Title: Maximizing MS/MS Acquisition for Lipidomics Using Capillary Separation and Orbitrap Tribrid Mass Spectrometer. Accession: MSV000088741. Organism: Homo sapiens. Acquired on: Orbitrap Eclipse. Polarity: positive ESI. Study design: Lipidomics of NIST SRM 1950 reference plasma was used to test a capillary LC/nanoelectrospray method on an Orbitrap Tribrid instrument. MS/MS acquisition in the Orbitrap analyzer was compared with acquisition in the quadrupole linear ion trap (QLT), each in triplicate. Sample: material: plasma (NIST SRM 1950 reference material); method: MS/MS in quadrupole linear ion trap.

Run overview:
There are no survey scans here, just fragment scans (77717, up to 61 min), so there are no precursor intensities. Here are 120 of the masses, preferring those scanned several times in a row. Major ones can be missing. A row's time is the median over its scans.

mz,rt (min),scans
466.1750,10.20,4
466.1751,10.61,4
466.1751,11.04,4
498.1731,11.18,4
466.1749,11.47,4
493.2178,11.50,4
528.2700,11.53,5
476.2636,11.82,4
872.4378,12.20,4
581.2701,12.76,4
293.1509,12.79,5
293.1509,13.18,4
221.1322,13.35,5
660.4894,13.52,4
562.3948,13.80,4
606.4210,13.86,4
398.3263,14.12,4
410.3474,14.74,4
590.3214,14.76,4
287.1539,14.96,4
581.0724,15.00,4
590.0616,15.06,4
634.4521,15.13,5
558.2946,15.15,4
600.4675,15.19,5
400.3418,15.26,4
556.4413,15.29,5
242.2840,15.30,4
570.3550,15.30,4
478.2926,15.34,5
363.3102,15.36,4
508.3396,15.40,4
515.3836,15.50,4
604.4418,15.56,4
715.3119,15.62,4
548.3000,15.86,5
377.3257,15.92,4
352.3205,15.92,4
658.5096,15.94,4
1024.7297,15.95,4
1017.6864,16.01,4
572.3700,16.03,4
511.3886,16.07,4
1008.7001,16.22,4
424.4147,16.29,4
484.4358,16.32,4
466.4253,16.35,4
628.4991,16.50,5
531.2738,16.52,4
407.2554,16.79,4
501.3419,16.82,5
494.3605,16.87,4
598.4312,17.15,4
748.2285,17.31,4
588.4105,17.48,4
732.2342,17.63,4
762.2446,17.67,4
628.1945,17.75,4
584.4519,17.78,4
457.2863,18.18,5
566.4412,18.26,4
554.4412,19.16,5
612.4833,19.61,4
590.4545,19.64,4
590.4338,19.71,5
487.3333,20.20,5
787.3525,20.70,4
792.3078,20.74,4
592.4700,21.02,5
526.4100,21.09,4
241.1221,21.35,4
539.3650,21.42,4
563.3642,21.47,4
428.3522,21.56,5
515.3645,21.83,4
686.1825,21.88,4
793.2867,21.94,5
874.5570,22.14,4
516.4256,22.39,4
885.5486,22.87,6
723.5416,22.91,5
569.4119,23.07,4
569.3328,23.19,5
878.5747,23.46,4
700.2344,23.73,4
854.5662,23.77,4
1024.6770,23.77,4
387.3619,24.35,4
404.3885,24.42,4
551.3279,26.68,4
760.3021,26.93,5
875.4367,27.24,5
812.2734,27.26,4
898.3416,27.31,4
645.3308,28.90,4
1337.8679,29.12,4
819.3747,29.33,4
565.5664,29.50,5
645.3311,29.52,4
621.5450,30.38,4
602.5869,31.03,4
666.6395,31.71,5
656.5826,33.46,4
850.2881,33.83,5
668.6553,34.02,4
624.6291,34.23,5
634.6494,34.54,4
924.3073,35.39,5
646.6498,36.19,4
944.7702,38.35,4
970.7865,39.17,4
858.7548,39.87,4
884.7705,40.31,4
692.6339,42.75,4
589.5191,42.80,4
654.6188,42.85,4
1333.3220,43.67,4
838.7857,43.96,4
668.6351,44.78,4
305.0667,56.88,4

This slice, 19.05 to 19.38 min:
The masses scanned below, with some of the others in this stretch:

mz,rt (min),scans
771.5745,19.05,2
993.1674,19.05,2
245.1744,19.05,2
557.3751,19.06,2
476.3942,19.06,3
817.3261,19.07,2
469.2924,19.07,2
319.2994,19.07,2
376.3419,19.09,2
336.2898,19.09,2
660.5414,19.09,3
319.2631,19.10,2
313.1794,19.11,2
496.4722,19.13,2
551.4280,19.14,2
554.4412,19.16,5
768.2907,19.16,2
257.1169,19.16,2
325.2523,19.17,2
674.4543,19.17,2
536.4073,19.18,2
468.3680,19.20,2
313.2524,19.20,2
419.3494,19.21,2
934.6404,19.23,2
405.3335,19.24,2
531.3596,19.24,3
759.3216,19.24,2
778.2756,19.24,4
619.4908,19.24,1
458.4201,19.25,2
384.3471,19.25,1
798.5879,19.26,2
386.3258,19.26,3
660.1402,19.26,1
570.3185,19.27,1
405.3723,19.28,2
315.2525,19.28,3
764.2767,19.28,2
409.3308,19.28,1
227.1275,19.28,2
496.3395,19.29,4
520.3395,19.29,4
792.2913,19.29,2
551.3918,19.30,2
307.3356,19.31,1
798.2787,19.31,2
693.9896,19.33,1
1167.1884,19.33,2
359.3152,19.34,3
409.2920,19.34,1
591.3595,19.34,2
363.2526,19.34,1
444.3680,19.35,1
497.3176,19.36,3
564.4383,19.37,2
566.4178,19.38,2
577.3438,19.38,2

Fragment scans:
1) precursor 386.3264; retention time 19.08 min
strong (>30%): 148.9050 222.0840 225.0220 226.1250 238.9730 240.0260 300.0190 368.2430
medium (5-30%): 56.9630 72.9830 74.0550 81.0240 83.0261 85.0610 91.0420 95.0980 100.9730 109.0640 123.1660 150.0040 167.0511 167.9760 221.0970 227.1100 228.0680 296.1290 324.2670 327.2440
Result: Best ion formula, uncertain: C22H44NO4+. Much of the strong signal is not assigned to this ion.

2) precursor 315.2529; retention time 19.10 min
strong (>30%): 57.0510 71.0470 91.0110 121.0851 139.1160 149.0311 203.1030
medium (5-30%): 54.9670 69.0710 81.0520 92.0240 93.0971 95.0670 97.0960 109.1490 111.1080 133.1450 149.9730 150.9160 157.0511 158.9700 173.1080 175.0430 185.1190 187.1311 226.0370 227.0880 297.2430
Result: Best ion formula, uncertain: C18H35O4+. Much of the strong signal is not assigned to this ion.

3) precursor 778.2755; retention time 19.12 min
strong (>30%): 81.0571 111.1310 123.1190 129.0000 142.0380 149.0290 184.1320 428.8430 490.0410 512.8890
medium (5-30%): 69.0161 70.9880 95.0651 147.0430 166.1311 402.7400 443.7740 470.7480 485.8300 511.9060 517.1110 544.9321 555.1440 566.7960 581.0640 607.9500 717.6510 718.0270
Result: No formula scored well. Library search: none.

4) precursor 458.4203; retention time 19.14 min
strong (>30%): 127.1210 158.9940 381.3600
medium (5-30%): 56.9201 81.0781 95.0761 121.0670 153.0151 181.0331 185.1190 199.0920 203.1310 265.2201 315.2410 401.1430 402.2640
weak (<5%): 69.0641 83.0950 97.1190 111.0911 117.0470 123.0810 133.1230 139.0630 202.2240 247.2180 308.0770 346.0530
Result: Best ion formula, uncertain: C27H56NO4+. Much of the strong signal is not assigned to this ion.

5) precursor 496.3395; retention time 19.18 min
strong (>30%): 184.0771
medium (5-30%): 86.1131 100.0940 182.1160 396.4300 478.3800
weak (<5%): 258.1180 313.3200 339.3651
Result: Best ion formula, uncertain: C24H51NO7P+.

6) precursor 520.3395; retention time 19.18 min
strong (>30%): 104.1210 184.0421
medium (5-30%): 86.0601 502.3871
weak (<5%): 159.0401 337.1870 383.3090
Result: Composition C26H51NO7P+; not identified further. This scan alone may not settle the call.

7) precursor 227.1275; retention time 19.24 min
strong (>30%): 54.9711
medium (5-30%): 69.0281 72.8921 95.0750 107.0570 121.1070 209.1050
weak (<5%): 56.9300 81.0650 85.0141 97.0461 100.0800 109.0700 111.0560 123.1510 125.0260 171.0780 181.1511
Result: Composition C12H19O4+; not identified further. This scan alone may not settle the call. Much of the strong signal is not assigned to this ion.

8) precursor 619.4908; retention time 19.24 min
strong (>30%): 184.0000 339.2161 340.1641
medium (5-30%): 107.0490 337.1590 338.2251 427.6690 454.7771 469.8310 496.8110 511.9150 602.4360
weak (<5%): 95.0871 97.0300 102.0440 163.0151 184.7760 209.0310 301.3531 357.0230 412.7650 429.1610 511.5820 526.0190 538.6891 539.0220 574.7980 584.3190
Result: Best ion formula, uncertain: C36H68NaO6+.

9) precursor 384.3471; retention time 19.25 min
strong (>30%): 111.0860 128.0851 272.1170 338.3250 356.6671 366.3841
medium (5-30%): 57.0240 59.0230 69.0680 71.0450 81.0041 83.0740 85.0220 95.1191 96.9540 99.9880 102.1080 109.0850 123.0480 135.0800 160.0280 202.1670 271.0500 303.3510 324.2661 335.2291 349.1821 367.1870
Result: Best ion formula, uncertain: C23H46NO3+. Much of the strong signal is not assigned to this ion.

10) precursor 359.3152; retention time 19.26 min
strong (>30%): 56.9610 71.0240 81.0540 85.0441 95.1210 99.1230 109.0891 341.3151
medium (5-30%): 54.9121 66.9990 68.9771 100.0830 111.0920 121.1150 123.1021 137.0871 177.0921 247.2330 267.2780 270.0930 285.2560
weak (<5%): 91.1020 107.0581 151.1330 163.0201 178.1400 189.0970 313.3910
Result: Composition C21H43O4+; not identified further. This scan alone may not settle the call. Much of the strong signal is not assigned to this ion.

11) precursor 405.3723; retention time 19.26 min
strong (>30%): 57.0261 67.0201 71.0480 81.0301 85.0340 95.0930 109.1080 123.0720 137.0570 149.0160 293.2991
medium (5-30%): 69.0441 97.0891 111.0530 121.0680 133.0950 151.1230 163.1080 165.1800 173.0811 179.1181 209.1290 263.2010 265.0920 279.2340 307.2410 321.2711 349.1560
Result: No formula scored well. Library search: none.

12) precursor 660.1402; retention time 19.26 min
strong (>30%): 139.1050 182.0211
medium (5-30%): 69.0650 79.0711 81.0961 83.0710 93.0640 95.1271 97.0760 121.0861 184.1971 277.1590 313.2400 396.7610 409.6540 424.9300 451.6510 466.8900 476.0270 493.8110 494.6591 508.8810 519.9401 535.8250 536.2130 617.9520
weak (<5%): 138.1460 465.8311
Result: No formula scored well. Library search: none.

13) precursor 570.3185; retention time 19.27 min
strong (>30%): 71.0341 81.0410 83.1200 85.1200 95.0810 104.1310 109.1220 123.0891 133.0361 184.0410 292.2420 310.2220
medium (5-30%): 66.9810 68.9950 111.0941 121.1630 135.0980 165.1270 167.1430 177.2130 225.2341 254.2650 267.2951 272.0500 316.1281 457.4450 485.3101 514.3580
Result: No formula scored well. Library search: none.

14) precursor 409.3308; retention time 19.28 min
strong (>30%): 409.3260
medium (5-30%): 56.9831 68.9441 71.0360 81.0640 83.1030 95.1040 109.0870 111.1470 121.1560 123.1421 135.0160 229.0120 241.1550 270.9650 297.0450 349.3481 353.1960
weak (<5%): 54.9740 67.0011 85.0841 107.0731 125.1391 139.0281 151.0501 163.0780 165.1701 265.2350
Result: No formula scored well. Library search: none.

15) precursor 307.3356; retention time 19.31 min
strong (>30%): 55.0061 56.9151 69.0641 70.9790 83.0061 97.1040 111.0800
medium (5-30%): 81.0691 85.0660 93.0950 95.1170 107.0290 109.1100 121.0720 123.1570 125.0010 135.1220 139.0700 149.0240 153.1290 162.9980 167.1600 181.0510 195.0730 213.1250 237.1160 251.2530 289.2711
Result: No formula scored well. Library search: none.

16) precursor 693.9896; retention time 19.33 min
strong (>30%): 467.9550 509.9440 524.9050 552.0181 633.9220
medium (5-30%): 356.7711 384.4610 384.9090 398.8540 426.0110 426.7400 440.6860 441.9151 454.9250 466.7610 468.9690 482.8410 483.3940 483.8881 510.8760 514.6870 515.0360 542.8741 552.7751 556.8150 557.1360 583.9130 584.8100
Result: Likely inorganic or metal-containing ion.

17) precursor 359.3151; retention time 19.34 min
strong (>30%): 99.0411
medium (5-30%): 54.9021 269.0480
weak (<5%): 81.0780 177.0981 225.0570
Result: Composition C21H43O4+; not identified further. This scan alone may not settle the call. Much of the strong signal is not assigned to this ion.

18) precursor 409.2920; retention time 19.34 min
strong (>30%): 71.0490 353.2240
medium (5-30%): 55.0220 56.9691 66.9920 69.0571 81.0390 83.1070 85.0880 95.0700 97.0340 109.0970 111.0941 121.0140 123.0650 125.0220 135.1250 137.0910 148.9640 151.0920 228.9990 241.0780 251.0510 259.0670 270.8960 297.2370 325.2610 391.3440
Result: No formula scored well. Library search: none.

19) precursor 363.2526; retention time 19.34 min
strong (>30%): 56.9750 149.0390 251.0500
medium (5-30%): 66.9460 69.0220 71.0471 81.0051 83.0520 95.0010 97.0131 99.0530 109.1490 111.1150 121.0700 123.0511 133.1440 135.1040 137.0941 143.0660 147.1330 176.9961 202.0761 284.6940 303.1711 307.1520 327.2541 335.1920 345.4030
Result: Best ion formula, uncertain: C22H35O4+.

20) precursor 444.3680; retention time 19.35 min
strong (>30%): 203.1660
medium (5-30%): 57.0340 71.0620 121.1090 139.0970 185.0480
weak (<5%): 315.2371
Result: Ranked ion formulas (unconfirmed): C25H50NO5+, score 0.11. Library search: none.

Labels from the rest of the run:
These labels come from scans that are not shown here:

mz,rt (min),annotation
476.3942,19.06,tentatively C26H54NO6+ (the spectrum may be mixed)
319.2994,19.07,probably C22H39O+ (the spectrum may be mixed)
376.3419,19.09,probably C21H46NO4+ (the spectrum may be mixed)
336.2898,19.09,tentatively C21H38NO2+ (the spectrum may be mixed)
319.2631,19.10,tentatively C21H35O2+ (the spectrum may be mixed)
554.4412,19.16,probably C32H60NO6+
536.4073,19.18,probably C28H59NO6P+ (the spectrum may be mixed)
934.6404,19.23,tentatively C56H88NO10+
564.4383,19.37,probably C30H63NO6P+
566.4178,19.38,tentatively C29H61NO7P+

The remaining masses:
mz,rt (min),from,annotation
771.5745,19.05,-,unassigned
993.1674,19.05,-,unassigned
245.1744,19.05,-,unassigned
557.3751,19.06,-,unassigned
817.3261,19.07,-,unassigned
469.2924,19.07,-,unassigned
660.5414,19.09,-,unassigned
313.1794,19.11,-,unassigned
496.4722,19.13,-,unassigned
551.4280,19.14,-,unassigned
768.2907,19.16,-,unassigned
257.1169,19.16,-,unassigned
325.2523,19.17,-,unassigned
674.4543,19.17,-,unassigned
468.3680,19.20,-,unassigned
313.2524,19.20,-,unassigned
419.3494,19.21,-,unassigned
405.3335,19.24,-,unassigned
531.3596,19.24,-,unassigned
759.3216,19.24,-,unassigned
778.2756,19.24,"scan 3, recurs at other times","unassigned (perhaps background, or a peak's tail)"
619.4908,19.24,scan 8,tentatively C36H68NaO6+
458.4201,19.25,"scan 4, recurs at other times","tentatively C27H56NO4+ (the spectrum may be mixed) (perhaps background, or a peak's tail)"
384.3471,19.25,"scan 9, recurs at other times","tentatively C23H46NO3+ (the spectrum may be mixed) (perhaps background, or a peak's tail)"
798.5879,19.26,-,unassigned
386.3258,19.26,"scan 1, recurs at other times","tentatively C22H44NO4+ (the spectrum may be mixed) (perhaps background, or a peak's tail)"
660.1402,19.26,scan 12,unassigned
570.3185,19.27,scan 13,unassigned
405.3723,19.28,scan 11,unassigned
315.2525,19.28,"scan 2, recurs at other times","tentatively C18H35O4+ (the spectrum may be mixed) (perhaps background, or a peak's tail)"
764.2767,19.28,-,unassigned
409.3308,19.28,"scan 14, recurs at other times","unassigned (perhaps background, or a peak's tail)"
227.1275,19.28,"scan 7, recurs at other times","probably C12H19O4+ (the spectrum may be mixed) (perhaps background, or a peak's tail)"
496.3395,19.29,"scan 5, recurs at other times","tentatively C24H51NO7P+ (perhaps background, or a peak's tail)"
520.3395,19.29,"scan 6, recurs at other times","probably C26H51NO7P+ (perhaps background, or a peak's tail)"
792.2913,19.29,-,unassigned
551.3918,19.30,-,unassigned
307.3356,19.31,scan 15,unassigned
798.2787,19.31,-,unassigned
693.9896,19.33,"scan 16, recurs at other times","probably an inorganic or metal-containing ion (perhaps background, or a peak's tail)"
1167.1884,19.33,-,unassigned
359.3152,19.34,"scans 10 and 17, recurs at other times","probably C21H43O4+ (the spectrum may be mixed) (perhaps background, or a peak's tail)"
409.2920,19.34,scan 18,unassigned
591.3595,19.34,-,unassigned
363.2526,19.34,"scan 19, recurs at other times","tentatively C22H35O4+ (perhaps background, or a peak's tail)"
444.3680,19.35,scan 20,unassigned
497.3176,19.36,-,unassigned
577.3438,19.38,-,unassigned